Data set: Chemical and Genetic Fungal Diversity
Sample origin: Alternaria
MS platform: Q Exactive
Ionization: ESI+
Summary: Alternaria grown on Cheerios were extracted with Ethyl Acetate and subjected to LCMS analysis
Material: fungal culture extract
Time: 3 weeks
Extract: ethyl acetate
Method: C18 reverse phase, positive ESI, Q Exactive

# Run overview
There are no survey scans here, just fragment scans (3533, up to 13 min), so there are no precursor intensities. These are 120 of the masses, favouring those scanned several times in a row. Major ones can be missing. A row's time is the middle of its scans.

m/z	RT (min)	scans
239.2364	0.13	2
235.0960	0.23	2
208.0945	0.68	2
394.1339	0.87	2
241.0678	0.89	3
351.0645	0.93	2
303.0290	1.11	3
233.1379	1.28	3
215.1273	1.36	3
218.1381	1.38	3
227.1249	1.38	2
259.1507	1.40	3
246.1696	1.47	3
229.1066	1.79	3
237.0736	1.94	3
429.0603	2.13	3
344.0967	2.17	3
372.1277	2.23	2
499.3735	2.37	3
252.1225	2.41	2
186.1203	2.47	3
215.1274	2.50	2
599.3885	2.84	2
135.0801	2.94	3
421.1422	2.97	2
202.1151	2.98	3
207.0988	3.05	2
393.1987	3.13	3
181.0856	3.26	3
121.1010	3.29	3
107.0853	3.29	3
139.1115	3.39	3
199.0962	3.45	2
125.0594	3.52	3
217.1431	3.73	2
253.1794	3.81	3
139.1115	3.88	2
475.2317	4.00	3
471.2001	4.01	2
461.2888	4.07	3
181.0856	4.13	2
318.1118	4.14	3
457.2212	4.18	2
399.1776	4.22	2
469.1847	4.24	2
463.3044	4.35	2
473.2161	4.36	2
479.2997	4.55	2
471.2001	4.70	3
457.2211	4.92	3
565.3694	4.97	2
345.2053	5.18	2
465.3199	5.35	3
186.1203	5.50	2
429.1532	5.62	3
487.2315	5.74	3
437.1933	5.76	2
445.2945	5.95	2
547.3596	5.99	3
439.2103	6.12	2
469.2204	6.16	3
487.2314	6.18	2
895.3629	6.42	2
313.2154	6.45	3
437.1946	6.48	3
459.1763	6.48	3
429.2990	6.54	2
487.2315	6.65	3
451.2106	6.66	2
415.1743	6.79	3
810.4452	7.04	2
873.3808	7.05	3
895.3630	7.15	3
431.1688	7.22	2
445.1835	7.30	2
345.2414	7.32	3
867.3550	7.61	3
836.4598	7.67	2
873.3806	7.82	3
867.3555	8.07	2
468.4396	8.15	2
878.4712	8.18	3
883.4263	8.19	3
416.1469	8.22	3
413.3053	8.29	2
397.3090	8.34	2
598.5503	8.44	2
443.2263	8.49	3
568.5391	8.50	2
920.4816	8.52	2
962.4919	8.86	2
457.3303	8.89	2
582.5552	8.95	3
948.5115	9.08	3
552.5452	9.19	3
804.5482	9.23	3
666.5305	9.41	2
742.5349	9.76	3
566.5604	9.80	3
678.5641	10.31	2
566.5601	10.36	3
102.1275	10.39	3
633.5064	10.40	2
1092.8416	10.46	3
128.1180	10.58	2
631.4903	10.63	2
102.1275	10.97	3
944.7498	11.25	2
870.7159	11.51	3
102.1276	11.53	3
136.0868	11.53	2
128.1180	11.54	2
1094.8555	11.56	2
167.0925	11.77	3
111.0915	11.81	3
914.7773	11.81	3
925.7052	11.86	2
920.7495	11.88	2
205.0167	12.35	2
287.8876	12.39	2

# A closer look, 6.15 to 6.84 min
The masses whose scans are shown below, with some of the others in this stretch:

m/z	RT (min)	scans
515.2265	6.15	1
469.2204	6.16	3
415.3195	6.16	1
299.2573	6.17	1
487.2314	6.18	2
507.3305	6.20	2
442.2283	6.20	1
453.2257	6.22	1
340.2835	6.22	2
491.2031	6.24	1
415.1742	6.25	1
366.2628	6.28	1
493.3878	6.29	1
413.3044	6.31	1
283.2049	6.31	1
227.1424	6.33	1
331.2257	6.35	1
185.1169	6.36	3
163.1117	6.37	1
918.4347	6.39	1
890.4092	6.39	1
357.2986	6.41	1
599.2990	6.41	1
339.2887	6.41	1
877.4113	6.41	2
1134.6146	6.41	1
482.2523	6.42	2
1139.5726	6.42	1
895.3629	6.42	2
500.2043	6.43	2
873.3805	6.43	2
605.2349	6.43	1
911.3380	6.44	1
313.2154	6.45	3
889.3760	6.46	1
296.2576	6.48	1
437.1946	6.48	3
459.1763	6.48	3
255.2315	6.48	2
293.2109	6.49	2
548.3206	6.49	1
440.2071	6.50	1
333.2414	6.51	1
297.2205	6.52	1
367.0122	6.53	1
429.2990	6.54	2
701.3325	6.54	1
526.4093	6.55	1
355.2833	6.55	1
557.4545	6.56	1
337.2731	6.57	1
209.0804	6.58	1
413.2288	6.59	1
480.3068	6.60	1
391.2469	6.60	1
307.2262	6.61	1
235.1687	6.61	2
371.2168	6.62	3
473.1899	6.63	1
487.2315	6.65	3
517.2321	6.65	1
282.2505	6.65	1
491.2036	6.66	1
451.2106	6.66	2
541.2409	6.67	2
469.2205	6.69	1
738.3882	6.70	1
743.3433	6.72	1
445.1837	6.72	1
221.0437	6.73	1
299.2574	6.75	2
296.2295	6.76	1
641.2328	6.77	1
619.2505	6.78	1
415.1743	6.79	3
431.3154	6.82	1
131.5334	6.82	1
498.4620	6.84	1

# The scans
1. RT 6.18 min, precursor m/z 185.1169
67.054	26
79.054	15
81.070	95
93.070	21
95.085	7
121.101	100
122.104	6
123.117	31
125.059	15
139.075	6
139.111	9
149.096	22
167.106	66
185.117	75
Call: Ion C10H17O3+, likely [M+H]+ of C10H16O3; structure open. (p = 0.94).
Assigned peaks: 67.054 = C5H7+ (loss of C5H10O3) | 79.054 = C6H7+ (loss of C4H10O3) | 81.070 = C6H9+ (loss of C4H8O3) | 93.070 = C7H9+ (loss of C3H8O3) | 95.085 = C7H11+ (loss of C3H6O3) | 123.117 = C9H15+ (loss of CH2O3) | 125.059 = C7H9O2+ (loss of C3H8O) | 139.075 = C8H11O2+ (loss of C2H6O) | 139.111 = C9H15O+ (loss of CH2O2) | 149.096 = C10H13O+ (loss of 2 H2O) | 167.106 = C10H15O2+ (loss of H2O) | 185.117 = C10H17O3+ precursor

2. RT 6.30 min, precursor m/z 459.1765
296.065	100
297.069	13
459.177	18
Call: Ion C26H28NaO6+, likely [M+Na]+ of C26H28O6; structure open. (p = 0.86).
Assigned peaks: 296.065 = C15H13NaO5+• | 459.177 = C26H28NaO6+ precursor

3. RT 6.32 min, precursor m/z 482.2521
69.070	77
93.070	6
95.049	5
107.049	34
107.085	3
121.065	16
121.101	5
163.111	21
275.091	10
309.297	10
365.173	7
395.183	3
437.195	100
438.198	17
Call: Tentative composition C28H36NO6+. (p = 0.63).
Assigned peaks: 69.070 = C5H9+ | 93.070 = C7H9+ | 95.049 = C6H7O+ | 107.049 = C7H7O+ | 121.065 = C8H9O+ | 163.111 = C11H15O+ | 275.091 = C15H15O5+ | 365.173 = C23H25O4+ (loss of C5H11NO2) | 437.195 = C26H29O6+ (loss of C2H7N)

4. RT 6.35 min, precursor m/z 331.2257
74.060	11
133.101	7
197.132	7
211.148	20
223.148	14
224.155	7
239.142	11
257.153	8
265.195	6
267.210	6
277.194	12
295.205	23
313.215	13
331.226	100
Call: Ion C21H31O3+, likely [M+H]+ of C21H30O3; structure open. (p = 0.80).
Assigned peaks: 133.101 = C10H13+ (loss of C11H18O3) | 197.132 = C15H17+ (loss of C6H14O3) | 211.148 = C16H19+ (loss of C5H12O3) | 224.155 = C17H20+• | 257.153 = C17H21O2+ (loss of C4H10O) | 265.195 = C20H25+ | 267.210 = C20H27+ (loss of CH2O2 + H2O) | 277.194 = C21H25+ (loss of 3 H2O) | 295.205 = C21H27O+ (loss of 2 H2O) | 313.215 = C21H29O2+ (loss of H2O) | 331.226 = C21H31O3+ precursor

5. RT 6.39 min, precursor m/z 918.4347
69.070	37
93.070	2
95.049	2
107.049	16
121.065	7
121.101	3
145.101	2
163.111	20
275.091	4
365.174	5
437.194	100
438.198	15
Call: Fragments with one fitting formula: 163.111 C11H15O+, 121.065 C8H9O+, 107.049 C7H7O+, 69.070 C5H9+.

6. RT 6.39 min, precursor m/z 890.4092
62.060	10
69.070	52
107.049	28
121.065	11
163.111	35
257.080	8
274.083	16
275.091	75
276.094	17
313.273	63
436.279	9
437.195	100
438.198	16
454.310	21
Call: Fragments with one fitting formula: 163.111 C11H15O+, 121.065 C8H9O+, 107.049 C7H7O+, 69.070 C5H9+, 62.060 C2H8NO+.

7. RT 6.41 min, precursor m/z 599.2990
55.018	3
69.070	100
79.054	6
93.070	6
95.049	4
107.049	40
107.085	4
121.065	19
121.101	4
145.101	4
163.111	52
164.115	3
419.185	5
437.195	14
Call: Candidate ion formulas, none certain: C37H43O7+, score 0.69. Top candidate: [M+H]+ of C37H42O7. If C37H43O7+: fragments: 437.195 C26H29O6+, 419.185 C26H27O5+, 163.111 C11H15O+, 121.065 C8H9O+, 107.085 C8H11+, 107.049 C7H7O+, 95.049 C6H7O+, 93.070 C7H9+, 79.054 C6H7+, 69.070 C5H9+.

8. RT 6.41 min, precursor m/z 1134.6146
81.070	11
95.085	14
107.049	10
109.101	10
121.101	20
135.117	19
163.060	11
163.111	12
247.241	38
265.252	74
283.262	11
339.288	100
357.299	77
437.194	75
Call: Fragments with one fitting formula: 163.111 C11H15O+, 163.060 C6H11O5+, 135.117 C10H15+, 109.101 C8H13+, 107.049 C7H7O+, 95.085 C7H11+, 81.070 C6H9+.

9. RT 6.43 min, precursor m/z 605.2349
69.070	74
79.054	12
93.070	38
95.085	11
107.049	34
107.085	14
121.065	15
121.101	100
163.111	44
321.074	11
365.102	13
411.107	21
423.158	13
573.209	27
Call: Tentative composition C34H37O10+. This scan alone may not settle the call. (p = 0.76).
Assigned peaks: 69.070 = C5H9+ | 79.054 = C6H7+ | 93.070 = C7H9+ | 95.085 = C7H11+ | 107.049 = C7H7O+ | 107.085 = C8H11+ | 121.065 = C8H9O+ | 163.111 = C11H15O+ | 321.074 = C19H13O5+ | 365.102 = C21H17O6+ | 411.107 = C22H19O8+ (loss of C12H18O2) | 423.158 = C28H23O4+ (loss of C6H14O6) | 573.209 = C33H33O9+ (loss of CH4O)

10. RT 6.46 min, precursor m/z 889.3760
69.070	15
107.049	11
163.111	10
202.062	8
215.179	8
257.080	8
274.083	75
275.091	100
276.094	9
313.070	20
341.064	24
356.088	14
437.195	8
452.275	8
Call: Fragments with one fitting formula: 163.111 C11H15O+, 107.049 C7H7O+, 69.070 C5H9+.

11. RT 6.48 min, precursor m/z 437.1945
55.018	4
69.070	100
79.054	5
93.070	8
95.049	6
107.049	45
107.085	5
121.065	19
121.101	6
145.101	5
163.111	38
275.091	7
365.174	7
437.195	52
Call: Appears at about the same time as scan 2, and together they fit one molecule, C26H28O6, as [M+Na]+ there and [M+H]+ here. So this ion is probably C26H29O6+.
Assigned peaks: 69.070 = C5H9+ | 79.054 = C6H7+ | 93.070 = C7H9+ | 95.049 = C6H7O+ | 107.049 = C7H7O+ | 107.085 = C8H11+ | 121.065 = C8H9O+ | 145.101 = C11H13+ | 163.111 = C11H15O+ | 275.091 = C15H15O5+ (loss of C11H14O) | 365.174 = C23H25O4+ (loss of C3H4O2) | 437.195 = C26H29O6+ precursor

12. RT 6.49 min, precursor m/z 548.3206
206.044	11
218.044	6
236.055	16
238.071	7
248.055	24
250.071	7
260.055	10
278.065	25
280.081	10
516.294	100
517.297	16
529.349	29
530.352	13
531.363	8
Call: Tentative composition C30H46NO8+. (p = 0.59).
Assigned peaks: 206.044 = C10H8NO4+ | 218.044 = C11H8NO4+ | 236.055 = C11H10NO5+ | 238.071 = C11H12NO5+ | 248.055 = C12H10NO5+ | 250.071 = C12H12NO5+ | 260.055 = C13H10NO5+ | 278.065 = C13H12NO6+ | 280.081 = C13H14NO6+ | 516.294 = C29H42NO7+ (loss of CH4O)

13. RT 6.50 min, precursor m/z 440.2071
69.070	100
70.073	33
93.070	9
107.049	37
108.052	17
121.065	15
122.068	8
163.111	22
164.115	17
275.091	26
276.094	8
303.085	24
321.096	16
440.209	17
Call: Fragments with one fitting formula: 163.111 C11H15O+, 121.065 C8H9O+, 107.049 C7H7O+, 93.070 C7H9+, 69.070 C5H9+.

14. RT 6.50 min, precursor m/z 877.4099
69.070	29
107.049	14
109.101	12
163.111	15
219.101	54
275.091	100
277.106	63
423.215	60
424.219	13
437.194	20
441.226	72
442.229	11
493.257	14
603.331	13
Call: Fragments with one fitting formula: 163.111 C11H15O+, 109.101 C8H13+, 107.049 C7H7O+, 69.070 C5H9+.

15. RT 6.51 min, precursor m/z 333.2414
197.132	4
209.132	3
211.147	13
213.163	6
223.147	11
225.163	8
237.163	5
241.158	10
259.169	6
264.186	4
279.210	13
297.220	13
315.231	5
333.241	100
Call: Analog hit: 3alpha,6beta,7beta,12alpha-Tetrahydroxy-5beta-cholan-24-oic Acid | CC(CCC(=O)O)C1CCC2C3C(O)C(O)C4CC(O)CCC4(C)C3CC(O)C12C | [M+H-2H2O]+ | delta -56.0262 | -C3H4O. That gives C21H33O3+. The formula is firmer than the structure.
Assigned peaks: 213.163 = C16H21+ (loss of C5H12O3) | 237.163 = C18H21+ | 259.169 = C17H23O2+ (loss of C4H10O) | 279.210 = C21H27+ (loss of 3 H2O) | 297.220 = C21H29O+ (loss of 2 H2O) | 315.231 = C21H31O2+ (loss of H2O) | 333.241 = C21H33O3+ precursor

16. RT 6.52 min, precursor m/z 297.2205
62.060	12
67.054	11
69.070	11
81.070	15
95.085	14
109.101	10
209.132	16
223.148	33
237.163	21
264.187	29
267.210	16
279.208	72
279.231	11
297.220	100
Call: Ion formula C21H29O+; adduct and structure open. (p = 0.96).
Assigned peaks: 67.054 = C5H7+ | 69.070 = C5H9+ | 81.070 = C6H9+ | 95.085 = C7H11+ | 109.101 = C8H13+ (loss of C13H16O) | 209.132 = C16H17+ (loss of C5H12O) | 223.148 = C17H19+ (loss of C4H10O) | 237.163 = C18H21+ (loss of C3H8O) | 264.187 = C20H24+• | 267.210 = C20H27+ (loss of CH2O) | 297.220 = C21H29O+ precursor

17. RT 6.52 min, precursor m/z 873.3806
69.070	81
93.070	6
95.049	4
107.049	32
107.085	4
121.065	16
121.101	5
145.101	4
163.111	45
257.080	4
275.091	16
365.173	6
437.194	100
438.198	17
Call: This mass peaks at the same time as that of scan 2, and together they fit one molecule, C26H28O6, as [M+Na]+ there and [2M+H]+ here. Without that clue: The ion at 437.194 would be the monomer if this is a proton-bound dimer. Fragments with one fitting formula: 163.111 C11H15O+, 121.065 C8H9O+, 107.049 C7H7O+, 93.070 C7H9+, 69.070 C5H9+.

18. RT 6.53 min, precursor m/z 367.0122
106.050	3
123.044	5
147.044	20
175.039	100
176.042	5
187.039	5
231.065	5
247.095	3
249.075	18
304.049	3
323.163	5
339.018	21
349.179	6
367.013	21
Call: Neutral losses: CO to 339.018. Candidate ion formulas, none certain: C17H13Cl2O5+, score 0.28.

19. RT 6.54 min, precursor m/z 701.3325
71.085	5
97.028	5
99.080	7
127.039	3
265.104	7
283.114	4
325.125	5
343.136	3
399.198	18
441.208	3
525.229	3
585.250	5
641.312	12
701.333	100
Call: Ion C32H54NaO15+, likely [M+Na]+ of C32H54O15; structure open. (p = 0.81).
Assigned peaks: 71.085 = C5H11+ | 97.028 = C5H5O2+ | 99.080 = C6H11O+ | 127.039 = C6H7O3+ | 265.104 = C12H18NaO5+ | 283.114 = C12H20NaO6+ | 325.125 = C14H22NaO7+ | 343.136 = C14H24NaO8+ | 399.198 = C18H32NaO8+ | 441.208 = C20H34NaO9+ | 525.229 = C24H38NaO11+ (loss of C8H16O4) | 585.250 = C26H42NaO13+ (loss of C6H12O2) | 641.312 = C30H50NaO13+ (loss of C2H4O2) | 701.333 = C32H54NaO15+ precursor

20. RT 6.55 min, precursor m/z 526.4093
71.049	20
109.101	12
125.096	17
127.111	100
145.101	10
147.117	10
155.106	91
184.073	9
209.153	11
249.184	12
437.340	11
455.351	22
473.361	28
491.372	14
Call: Ion formula C30H56NO6+; adduct and structure open. (p = 1.00).
Assigned peaks: 71.049 = C4H7O+ | 109.101 = C8H13+ | 125.096 = C8H13O+ | 127.111 = C8H15O+ | 145.101 = C11H13+ | 147.117 = C11H15+ | 155.106 = C9H15O2+ | 209.153 = C13H21O2+ | 249.184 = C16H25O2+ | 437.340 = C30H45O2+ | 455.351 = C30H47O3+ | 473.361 = C30H49O4+ (loss of 2 H2O + NH3) | 491.372 = C30H51O5+ (loss of H2O + NH3)

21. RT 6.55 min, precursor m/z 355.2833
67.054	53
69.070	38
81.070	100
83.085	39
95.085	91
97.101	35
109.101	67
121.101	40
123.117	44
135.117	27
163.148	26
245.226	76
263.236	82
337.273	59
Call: Ion C21H39O4+, likely [M+H]+ of C21H38O4; structure open. (p = 0.97).
Assigned peaks: 67.054 = C5H7+ | 69.070 = C5H9+ | 81.070 = C6H9+ | 83.085 = C6H11+ | 95.085 = C7H11+ | 97.101 = C7H13+ | 109.101 = C8H13+ | 123.117 = C9H15+ | 135.117 = C10H15+ | 163.148 = C12H19+ (loss of C9H20O4) | 245.226 = C18H29+ | 263.236 = C18H31O+ (loss of C3H8O3) | 337.273 = C21H37O3+ (loss of H2O)

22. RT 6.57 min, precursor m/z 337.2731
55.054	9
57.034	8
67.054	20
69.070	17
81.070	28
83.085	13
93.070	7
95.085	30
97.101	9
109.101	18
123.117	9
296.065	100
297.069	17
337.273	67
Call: Ion formula C21H37O3+; adduct and structure open. (p = 1.00).
Assigned peaks: 55.054 = C4H7+ | 57.034 = C3H5O+ | 67.054 = C5H7+ | 69.070 = C5H9+ | 81.070 = C6H9+ | 83.085 = C6H11+ | 93.070 = C7H9+ | 95.085 = C7H11+ | 97.101 = C7H13+ | 109.101 = C8H13+ | 123.117 = C9H15+ | 337.273 = C21H37O3+ precursor

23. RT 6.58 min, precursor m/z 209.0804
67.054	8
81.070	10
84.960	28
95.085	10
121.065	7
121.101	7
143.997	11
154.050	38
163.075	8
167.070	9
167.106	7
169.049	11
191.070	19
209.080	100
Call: Neutral losses: H2O to 191.070, C2H2O to 167.070, CH2O2 to 163.075. Fragments with one fitting formula: 169.049 C8H9O4+, 167.070 C9H11O3+, 154.050 C7H8NO3+, 121.065 C8H9O+, 95.085 C7H11+, 81.070 C6H9+, 67.054 C5H7+.

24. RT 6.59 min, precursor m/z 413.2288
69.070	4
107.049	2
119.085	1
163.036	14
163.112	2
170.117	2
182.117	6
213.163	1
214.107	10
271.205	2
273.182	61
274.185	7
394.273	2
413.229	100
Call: Tentatively Tricycloalternarene D, CC(=O)COC(C)CCCC(C)C1=CCC2(C)OC3=C(CC12)C(=O)C(O)CC3 or a related isomer (C23H34O5, [M+Na]+). (p = 0.50).
Ranked candidates for C23H34O5 [M+Na]+: Tricycloalternarene D, CC(=O)COC(C)CCCC(C)C1=CCC2(C)OC3=C(CC12)C(=O)C(O)CC3: 0.42 | CC(=O)OCC(C)CCCC(C)C1=CCC2(C)OC3=C(CC12)C(=O)C(O)CC3: 0.10 | none of these: 0.48
Assigned peaks: 69.070 = C5H9+ | 163.036 = C7H8NaO3+ | 273.182 = C16H26NaO2+ (loss of C7H8O3) | 413.229 = C23H34NaO5+ precursor

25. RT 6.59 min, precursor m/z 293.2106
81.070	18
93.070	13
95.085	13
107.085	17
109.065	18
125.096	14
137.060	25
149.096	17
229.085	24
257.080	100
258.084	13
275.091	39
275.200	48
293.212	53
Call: Ion formula C18H29O3+; adduct and structure open. (p = 0.98).
Assigned peaks: 81.070 = C6H9+ | 93.070 = C7H9+ | 95.085 = C7H11+ (loss of C11H18O3) | 107.085 = C8H11+ (loss of C10H18O3) | 109.065 = C7H9O+ (loss of C11H20O2) | 125.096 = C8H13O+ (loss of C10H16O2) | 137.060 = C8H9O2+ (loss of C10H20O) | 149.096 = C10H13O+ (loss of C8H16O2) | 275.200 = C18H27O2+ (loss of H2O) | 293.212 = C18H29O3+ precursor

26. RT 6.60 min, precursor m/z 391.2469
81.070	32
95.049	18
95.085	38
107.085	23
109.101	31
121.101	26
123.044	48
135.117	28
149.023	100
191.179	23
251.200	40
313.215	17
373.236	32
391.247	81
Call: Comes out with scan 24, and the two masses fit one molecule, C23H34O5, as [M+Na]+ there and [M+H]+ here. The ion is then C23H35O5+.
Assigned peaks: 81.070 = C6H9+ | 95.049 = C6H7O+ | 95.085 = C7H11+ | 107.085 = C8H11+ | 109.101 = C8H13+ | 123.044 = C7H7O2+ | 135.117 = C10H15+ | 149.023 = C8H5O3+ | 191.179 = C14H23+ | 251.200 = C16H27O2+ (loss of C7H8O3) | 313.215 = C21H29O2+ (loss of C2H6O3) | 373.236 = C23H33O4+ (loss of H2O) | 391.247 = C23H35O5+ precursor

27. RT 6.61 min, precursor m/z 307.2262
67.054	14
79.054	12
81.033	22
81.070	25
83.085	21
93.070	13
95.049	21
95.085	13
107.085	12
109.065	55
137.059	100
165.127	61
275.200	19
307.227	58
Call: Ion formula C19H31O3+; adduct and structure open. (p = 1.00).
Assigned peaks: 67.054 = C5H7+ | 79.054 = C6H7+ | 81.033 = C5H5O+ | 81.070 = C6H9+ | 83.085 = C6H11+ | 93.070 = C7H9+ | 95.049 = C6H7O+ | 95.085 = C7H11+ | 107.085 = C8H11+ | 109.065 = C7H9O+ (loss of C12H22O2) | 137.059 = C8H9O2+ (loss of C11H22O) | 165.127 = C11H17O+ (loss of C8H14O2) | 275.200 = C18H27O2+ (loss of CH4O) | 307.227 = C19H31O3+ precursor

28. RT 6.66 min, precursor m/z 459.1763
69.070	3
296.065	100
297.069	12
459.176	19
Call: Ion C26H28NaO6+, likely [M+Na]+ of C26H28O6; structure open. (p = 0.86).
Assigned peaks: 296.065 = C15H13NaO5+• | 459.176 = C26H28NaO6+ precursor

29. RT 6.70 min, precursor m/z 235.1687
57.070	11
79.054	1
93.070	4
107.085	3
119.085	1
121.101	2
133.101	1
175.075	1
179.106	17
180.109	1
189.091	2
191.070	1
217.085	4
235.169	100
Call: Ion C15H23O2+, likely [M+H]+ of C15H22O2; structure open. (p = 0.93).
Ranked candidates for C15H22O2 [M+H]+: 3,5-Ditert-butyl-4-hydroxybenzaldehyde, CC(C)(C)c1cc(C=O)cc(C(C)(C)C)c1O: 0.37 | 3,5-Di-tert-butylsalicylaldehyde, CC(C)(C)c1cc(C=O)c(O)c(C(C)(C)C)c1: 0.19 | 3,5-Di-tert-butylbenzoic acid, CC(C)(C)c1cc(C(=O)O)cc(C(C)(C)C)c1: 0.04 | none of these: 0.40
Assigned peaks: 57.070 = C4H9+ (loss of C11H14O2) | 79.054 = C6H7+ (loss of C9H16O2) | 93.070 = C7H9+ (loss of C8H14O2) | 107.085 = C8H11+ (loss of C7H12O2) | 119.085 = C9H11+ (loss of C6H12O2) | 133.101 = C10H13+ (loss of C5H10O2) | 179.106 = C11H15O2+ (loss of C4H8) | 235.169 = C15H23O2+ precursor

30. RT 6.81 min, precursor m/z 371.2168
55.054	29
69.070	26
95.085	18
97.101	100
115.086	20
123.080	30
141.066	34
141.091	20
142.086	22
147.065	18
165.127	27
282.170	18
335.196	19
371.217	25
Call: Neutral losses: 2 H2O to 335.196. Candidate ion formulas, none certain: C18H31N2O6+, score 0.80. Top candidate: [M+H]+ of C18H30N2O6. If C18H31N2O6+: assigned ions: 335.196 C18H27N2O4+, 282.170 C15H24NO4+, 165.127 C11H17O+, 147.065 C6H11O4+, 142.086 C7H12NO2+, 141.091 C8H13O2+, 141.066 C6H9N2O2+, 123.080 C8H11O+, 115.086 C5H11N2O+, 97.101 C7H13+, 95.085 C7H11+, 69.070 C5H9+, 55.054 C4H7+.

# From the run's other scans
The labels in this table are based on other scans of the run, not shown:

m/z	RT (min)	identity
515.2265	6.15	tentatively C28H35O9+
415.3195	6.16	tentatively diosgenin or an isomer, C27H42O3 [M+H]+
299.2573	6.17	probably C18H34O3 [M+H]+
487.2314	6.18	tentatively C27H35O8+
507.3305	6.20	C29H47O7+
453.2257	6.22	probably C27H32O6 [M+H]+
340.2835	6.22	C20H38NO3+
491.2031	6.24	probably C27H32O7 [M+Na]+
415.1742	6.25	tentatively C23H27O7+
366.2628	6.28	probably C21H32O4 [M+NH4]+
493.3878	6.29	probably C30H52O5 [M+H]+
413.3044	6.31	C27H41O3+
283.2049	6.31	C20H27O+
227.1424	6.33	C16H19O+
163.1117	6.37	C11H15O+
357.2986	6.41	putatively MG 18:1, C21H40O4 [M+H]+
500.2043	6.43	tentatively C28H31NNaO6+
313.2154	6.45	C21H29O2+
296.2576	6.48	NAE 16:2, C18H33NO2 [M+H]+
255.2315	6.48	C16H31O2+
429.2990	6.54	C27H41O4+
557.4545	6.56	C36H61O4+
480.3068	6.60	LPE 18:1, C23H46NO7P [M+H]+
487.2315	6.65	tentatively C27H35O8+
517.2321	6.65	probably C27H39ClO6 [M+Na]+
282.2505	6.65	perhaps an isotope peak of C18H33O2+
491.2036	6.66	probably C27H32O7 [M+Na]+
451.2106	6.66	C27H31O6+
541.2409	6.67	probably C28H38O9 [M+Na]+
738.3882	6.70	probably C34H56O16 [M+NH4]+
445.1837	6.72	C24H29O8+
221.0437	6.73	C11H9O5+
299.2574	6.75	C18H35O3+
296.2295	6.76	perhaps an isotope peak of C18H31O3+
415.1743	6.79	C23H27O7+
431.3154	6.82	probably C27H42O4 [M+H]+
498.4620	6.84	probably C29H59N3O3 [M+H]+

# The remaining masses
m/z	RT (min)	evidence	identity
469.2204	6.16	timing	probably [M+H]+ of the molecule that gives 491.2031 (C27H32O7)
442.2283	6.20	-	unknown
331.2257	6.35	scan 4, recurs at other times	probably C21H30O3 [M+H]+ (perhaps background, or a peak's tail)
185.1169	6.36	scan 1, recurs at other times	probably C10H16O3 [M+H]+ (perhaps background, or a peak's tail)
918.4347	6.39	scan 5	unknown
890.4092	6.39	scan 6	unknown
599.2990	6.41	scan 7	unknown
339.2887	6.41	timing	probably [M+H-H2O]+ of the molecule that gives 357.2986 (putatively MG 18:1)
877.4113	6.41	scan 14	unknown
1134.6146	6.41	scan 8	unknown
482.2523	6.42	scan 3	tentatively C28H36NO6+
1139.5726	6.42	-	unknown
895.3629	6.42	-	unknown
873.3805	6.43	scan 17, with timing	probably [2M+H]+ of the molecule that gives 459.1763 (C26H28O6)
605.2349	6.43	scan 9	tentatively C34H37O10+
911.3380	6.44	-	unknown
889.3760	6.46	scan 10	unknown
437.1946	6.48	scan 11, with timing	probably [M+H]+ of the molecule that gives 459.1763 (C26H28O6)
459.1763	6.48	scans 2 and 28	probably C26H28O6 [M+Na]+
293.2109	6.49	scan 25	C18H29O3+
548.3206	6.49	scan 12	tentatively C30H46NO8+
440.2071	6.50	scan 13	unknown
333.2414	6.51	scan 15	C21H33O3+
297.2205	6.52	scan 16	C21H29O+
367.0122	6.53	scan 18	unknown
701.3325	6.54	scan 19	probably C32H54O15 [M+Na]+
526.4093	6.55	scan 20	C30H56NO6+
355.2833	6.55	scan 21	probably C21H38O4 [M+H]+
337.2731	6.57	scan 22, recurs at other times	C21H37O3+ (perhaps background, or a peak's tail)
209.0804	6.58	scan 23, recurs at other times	unknown (perhaps background, or a peak's tail)
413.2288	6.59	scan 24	tentatively Tricycloalternarene D or an isomer, C23H34O5 [M+Na]+
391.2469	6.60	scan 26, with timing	probably [M+H]+ of the molecule that gives 413.2288 (tentatively Tricycloalternarene D or an isomer)
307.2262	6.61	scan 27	C19H31O3+
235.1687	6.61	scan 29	probably C15H22O2 [M+H]+
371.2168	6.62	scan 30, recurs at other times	unknown (perhaps background, or a peak's tail)
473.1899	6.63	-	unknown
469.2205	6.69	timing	probably [M+H]+ of the molecule that gives 491.2036 (C27H32O7)
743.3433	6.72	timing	probably [M+Na]+ of the molecule that gives 738.3882 (C34H56O16)
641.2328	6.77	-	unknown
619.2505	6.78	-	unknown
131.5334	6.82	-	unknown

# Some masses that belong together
- At 6.24 min, 2 masses probably come from one molecule, C27H32O7: 491.2031 [M+Na]+ and 469.2204 [M+H]+.
- At 6.41 min, 2 masses probably come from one molecule, putatively MG 18:1 (C21H40O4): 357.2986 [M+H]+ and 339.2887 [M+H-H2O]+.
- At 6.48 min, 3 masses probably come from one molecule, C26H28O6: 459.1763 [M+Na]+, 437.1946 [M+H]+ and 873.3805 [2M+H]+.
- At 6.59 min, 2 masses probably come from one molecule, tentatively Tricycloalternarene D or an isomer (C23H34O5): 413.2288 [M+Na]+ and 391.2469 [M+H]+.
- At 6.66 min, 2 masses probably come from one molecule, C27H32O7: 491.2036 [M+Na]+ and 469.2205 [M+H]+.
- At 6.70 min, 2 masses probably come from one molecule, C34H56O16: 738.3882 [M+NH4]+ and 743.3433 [M+Na]+.